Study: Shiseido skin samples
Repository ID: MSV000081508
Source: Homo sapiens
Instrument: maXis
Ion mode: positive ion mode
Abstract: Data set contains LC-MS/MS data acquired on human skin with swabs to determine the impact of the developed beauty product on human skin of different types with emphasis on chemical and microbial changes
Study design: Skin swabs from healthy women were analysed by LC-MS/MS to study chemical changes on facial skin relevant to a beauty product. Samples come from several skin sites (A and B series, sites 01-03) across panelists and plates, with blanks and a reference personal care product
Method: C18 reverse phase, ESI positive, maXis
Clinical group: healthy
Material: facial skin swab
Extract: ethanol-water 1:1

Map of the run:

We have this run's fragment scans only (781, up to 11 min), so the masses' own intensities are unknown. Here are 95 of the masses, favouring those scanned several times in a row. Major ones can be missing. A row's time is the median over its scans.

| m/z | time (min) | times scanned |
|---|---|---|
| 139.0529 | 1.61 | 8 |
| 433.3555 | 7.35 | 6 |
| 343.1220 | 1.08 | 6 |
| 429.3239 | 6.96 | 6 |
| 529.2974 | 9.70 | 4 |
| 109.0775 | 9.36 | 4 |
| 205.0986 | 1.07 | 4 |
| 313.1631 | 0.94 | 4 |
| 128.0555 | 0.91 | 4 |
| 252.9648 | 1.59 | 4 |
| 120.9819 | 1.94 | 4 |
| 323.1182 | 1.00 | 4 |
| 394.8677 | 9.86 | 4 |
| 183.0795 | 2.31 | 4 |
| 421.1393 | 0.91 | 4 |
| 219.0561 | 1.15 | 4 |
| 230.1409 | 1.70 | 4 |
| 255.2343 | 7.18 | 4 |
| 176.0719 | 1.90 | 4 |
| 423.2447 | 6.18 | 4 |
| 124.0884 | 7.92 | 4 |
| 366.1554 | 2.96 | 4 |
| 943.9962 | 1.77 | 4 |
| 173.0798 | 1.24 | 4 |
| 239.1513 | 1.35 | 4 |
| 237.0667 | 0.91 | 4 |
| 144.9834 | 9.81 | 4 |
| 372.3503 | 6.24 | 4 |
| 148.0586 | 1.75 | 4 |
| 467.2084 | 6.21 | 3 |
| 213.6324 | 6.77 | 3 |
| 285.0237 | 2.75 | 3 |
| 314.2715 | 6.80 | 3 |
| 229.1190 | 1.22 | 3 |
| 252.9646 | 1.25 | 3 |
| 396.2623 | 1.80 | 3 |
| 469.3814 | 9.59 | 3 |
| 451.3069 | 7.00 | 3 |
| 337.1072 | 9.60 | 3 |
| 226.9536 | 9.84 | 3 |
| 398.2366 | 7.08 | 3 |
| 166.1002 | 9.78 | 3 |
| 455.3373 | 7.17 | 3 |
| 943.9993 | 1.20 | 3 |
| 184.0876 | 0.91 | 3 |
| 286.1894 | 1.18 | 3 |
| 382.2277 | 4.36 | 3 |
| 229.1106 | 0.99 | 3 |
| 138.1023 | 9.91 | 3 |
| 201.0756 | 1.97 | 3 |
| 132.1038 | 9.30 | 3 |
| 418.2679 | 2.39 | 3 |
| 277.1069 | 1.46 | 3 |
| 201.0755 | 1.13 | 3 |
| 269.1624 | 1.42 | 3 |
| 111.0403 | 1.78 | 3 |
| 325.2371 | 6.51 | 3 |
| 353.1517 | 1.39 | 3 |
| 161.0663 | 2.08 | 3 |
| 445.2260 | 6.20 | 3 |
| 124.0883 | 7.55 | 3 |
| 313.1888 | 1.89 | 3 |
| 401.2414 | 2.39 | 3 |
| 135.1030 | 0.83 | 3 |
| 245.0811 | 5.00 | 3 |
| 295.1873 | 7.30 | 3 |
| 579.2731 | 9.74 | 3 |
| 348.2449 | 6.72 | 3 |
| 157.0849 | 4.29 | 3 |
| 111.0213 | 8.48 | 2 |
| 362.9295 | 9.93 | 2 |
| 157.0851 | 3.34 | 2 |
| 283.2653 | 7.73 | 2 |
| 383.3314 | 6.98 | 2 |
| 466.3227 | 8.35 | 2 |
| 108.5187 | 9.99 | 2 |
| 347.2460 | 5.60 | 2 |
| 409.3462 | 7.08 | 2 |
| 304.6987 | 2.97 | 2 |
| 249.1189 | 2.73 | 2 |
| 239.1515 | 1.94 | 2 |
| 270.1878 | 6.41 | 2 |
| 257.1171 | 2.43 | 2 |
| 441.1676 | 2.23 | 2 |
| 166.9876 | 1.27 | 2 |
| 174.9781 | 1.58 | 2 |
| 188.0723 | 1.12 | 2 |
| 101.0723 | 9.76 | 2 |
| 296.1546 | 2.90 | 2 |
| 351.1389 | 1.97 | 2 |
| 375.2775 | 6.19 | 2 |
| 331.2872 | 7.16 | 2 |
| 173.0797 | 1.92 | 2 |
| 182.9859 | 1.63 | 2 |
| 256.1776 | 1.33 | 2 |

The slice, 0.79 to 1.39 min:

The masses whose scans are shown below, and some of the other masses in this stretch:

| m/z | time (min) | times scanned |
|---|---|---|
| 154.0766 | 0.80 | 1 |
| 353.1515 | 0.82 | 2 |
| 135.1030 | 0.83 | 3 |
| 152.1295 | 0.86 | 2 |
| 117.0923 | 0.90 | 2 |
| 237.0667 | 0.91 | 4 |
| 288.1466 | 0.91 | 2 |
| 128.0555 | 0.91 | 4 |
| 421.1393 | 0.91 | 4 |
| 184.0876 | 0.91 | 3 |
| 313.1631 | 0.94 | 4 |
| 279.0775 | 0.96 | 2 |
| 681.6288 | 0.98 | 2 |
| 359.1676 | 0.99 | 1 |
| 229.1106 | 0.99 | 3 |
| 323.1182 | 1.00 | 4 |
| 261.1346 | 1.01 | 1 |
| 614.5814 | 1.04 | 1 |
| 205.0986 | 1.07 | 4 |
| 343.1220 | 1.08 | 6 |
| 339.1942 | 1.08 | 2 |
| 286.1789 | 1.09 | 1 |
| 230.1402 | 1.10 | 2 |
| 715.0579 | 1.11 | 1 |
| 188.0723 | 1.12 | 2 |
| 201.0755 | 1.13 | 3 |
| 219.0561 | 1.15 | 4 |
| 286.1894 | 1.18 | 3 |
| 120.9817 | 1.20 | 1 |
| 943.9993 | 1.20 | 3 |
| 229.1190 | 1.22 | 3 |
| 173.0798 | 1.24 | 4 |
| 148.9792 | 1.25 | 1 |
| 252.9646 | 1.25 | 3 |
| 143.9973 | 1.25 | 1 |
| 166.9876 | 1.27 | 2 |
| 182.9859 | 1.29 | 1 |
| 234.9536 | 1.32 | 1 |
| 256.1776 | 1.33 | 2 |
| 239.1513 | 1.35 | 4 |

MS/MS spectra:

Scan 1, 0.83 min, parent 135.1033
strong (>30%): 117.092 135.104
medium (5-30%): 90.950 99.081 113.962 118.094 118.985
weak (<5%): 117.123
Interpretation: Losses from the precursor: H2O to 117.092. Formula candidates: C6H15O3+, score 0.48. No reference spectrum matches.

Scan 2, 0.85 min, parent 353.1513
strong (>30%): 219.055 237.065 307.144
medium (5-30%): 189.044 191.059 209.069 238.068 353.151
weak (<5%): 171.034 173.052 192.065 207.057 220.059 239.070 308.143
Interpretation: Ion formula probably C20H21N2O4+. Confidence 0.71.
Peak formulas, by exact mass:
m/z 191.059 C13H7N2+
m/z 209.069 C13H9N2O+
m/z 237.065 C14H9N2O2+
m/z 307.144 C19H19N2O2+ (CH2O2 lost)
m/z 353.151 precursor

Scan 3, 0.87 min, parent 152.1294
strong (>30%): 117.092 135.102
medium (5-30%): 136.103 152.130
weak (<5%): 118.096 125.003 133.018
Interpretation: Likely formula C6H14O3 ([M+NH4]+, ion C6H18NO3+). A better scan would help confirm this. Confidence 0.90.
Peak formulas, by exact mass:
m/z 117.092 C6H13O2+ (H2O + NH3 lost)
m/z 135.102 C6H15O3+ (NH3 lost)
m/z 152.130 precursor
Structure candidates for C6H14O3 [M+NH4]+, most likely first:
2-(2-Ethoxyethoxy)ethanol, CCOCCOCCO, p=0.25
1,1'-oxydi-2-propanol, CC(O)COCC(C)O, p=0.05
3-(3-hydroxypropoxy)propan-1-ol, OCCCOCCCO, p=0.04
something else, p=0.66

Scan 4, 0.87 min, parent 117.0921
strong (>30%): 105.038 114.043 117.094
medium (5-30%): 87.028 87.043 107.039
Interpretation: Ion formula probably C6H13O2+. A better scan would help confirm this. Some main peaks are unassigned, so the spectrum may be mixed.

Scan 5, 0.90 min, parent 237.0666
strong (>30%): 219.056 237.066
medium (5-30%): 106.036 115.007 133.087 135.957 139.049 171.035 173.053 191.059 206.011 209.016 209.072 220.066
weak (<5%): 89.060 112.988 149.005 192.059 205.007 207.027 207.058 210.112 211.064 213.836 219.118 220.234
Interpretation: Composition C14H9N2O2+; not identified further. A better scan would help confirm this. Confidence 0.91.
Peak formulas, by exact mass:
m/z 191.059 C13H7N2+ (CH2O2 lost)
m/z 209.072 C13H9N2O+ (CO lost)
m/z 237.066 precursor

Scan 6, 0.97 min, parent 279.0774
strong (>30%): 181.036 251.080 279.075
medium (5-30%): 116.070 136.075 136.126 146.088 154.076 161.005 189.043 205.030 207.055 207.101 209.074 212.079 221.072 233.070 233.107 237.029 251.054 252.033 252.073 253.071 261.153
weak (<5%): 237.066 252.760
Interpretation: Ion formula probably C16H11N2O3+. A better scan would help confirm this.

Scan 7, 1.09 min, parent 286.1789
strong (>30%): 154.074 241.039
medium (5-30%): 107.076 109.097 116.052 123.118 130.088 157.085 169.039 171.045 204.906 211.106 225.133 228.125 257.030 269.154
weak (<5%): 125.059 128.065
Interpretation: Ion formula probably C18H24NO2+. A better scan would help confirm this. Some main peaks are unassigned, so the spectrum may be mixed.

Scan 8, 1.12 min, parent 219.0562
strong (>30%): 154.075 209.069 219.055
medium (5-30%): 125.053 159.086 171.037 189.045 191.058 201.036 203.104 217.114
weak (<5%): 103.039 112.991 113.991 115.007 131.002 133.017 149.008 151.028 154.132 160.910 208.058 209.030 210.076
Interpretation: Likely calcium adduct ion: CaC7H15O5+. A better scan would help confirm this. Confidence 0.88.

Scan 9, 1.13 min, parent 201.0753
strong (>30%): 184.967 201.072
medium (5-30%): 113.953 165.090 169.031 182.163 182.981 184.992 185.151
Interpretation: Likely inorganic or metal-containing ion. A better scan would help confirm this. Confidence 0.78.

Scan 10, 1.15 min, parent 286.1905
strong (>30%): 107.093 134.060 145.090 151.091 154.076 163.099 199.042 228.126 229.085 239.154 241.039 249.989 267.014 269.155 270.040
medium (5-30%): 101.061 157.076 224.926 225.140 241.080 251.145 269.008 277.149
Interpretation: Formula candidates: C17H24N3O+, score 0.33. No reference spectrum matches.

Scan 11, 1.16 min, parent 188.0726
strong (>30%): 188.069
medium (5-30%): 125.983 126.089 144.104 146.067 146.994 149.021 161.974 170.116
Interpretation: Ion formula probably C11H10NO2+. A better scan would help confirm this. Some main peaks are unassigned, so the spectrum may be mixed.

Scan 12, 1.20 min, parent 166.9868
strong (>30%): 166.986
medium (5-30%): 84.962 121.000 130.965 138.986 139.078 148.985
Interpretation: Likely inorganic or metal-containing ion. A better scan would help confirm this. Confidence 0.71.

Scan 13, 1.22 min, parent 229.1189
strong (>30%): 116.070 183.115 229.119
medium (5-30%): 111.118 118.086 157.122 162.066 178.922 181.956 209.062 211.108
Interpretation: Likely formula C10H16N2O4 ([M+H]+, ion C10H17N2O4+). Confidence 0.86.
Peak formulas, by exact mass:
m/z 111.118 C8H15+
m/z 116.070 C5H10NO2+
m/z 118.086 C5H12NO2+
m/z 157.122 C9H17O2+ (CN2O2 lost)
m/z 183.115 C9H15N2O2+ (CH2O2 lost)
m/z 211.108 C10H15N2O3+ (H2O lost)
m/z 229.119 precursor
Structure candidates for C10H16N2O4 [M+H]+, most likely first:
Hydroxyprolyl-Proline, O=C(O)C1CCCN1C(=O)C1CC(O)CN1, p=0.11
Pyroglutamylvaline, CC(C)C(NC(=O)C1CCC(=O)N1)C(=O)O, p=0.05
something else, p=0.84

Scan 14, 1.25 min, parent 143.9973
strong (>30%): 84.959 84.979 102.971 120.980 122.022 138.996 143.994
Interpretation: Likely inorganic or metal-containing ion. A better scan would help confirm this. Confidence 0.71.

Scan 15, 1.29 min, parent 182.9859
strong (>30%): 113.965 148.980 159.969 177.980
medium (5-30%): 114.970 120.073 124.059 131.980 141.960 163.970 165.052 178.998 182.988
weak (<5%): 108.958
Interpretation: Ion formula probably C9H4NaOS+. A better scan would help confirm this. Some main peaks are unassigned, so the spectrum may be mixed.

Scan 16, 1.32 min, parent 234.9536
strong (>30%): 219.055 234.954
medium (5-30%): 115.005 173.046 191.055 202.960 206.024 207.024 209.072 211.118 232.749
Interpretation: Likely inorganic or metal-containing ion. A better scan would help confirm this. Confidence 0.69.

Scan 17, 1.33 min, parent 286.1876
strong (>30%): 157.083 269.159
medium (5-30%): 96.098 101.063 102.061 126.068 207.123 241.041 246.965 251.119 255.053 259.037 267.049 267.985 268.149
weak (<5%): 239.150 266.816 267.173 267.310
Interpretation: Composition C11H28NO7+; not identified further. A better scan would help confirm this.

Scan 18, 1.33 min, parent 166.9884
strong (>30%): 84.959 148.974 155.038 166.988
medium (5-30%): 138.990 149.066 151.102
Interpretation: Likely inorganic or metal-containing ion. A better scan would help confirm this. Confidence 0.68.

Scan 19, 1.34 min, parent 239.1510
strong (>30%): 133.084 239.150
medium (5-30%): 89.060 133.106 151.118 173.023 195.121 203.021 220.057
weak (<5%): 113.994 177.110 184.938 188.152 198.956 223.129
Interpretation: [M+H]+ of C10H22O6, probably pentaethylene glycol, OCCOCCOCCOCCOCCO. Confidence 0.86. Likely class: Organooxygen compounds. A better scan would help confirm this.
Peak formulas, by exact mass:
m/z 89.060 C4H9O2+ (*CCOCCO)
m/z 133.084 C6H13O3+ (*CCOCCOCCO)
m/z 195.121 C8H19O5+ (C2H4O lost)
m/z 239.150 precursor
Structure candidates for C10H22O6 [M+H]+, most likely first:
pentaethylene glycol, OCCOCCOCCOCCOCCO, p=0.86
something else, p=0.14

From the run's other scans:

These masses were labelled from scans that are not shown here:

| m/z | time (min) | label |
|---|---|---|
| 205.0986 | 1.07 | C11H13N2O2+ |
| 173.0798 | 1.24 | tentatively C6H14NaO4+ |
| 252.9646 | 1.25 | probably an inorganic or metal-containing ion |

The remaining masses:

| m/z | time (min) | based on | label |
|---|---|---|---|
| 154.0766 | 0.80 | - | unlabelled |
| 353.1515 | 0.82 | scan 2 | tentatively C20H21N2O4+ |
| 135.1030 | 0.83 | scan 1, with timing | probably [M+H]+ of the molecule that gives 152.1295 (C6H14O3) |
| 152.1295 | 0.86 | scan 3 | probably C6H14O3 [M+NH4]+ |
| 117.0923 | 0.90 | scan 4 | tentatively C6H13O2+ (the spectrum may be mixed) |
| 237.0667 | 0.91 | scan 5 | probably C14H9N2O2+ |
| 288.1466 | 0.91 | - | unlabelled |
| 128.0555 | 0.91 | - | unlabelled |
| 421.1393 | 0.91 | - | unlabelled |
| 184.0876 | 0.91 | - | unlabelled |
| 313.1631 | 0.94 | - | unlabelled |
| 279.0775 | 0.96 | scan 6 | tentatively C16H11N2O3+ |
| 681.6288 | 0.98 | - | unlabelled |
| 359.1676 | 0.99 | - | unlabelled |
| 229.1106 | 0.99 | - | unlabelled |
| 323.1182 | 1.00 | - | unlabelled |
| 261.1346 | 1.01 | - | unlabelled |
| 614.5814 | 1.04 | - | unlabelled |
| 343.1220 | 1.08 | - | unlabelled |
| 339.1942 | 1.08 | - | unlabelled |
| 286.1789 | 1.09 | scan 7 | tentatively C18H24NO2+ (the spectrum may be mixed) |
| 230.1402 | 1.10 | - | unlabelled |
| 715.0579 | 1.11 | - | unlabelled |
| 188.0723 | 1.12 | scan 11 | tentatively C11H10NO2+ (the spectrum may be mixed) |
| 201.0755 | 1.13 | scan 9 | probably an inorganic or metal-containing ion |
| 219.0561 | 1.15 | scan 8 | probably a calcium adduct ion |
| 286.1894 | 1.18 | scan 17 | probably C11H28NO7+ |
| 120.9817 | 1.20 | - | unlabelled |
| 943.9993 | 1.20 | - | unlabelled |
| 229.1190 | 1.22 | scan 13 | probably C10H16N2O4 [M+H]+ |
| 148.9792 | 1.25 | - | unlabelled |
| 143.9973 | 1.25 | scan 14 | probably an inorganic or metal-containing ion |
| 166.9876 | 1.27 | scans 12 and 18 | probably an inorganic or metal-containing ion |
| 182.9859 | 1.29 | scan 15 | tentatively C9H4NaOS+ (the spectrum may be mixed) |
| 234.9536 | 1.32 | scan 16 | probably an inorganic or metal-containing ion |
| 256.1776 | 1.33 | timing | probably [M+NH4]+ of the molecule that gives 239.1513 (likely pentaethylene glycol), usually a lab contaminant |
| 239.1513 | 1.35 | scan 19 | likely pentaethylene glycol, C10H22O6 [M+H]+, usually a lab contaminant |

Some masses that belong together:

- At 0.86 min, 2 masses probably come from one molecule, C6H14O3: 152.1295 [M+NH4]+ and 135.1030 [M+H]+.
- At 1.35 min, 2 masses probably come from one molecule, likely pentaethylene glycol (C10H22O6), usually a lab contaminant: 239.1513 [M+H]+ and 256.1776 [M+NH4]+.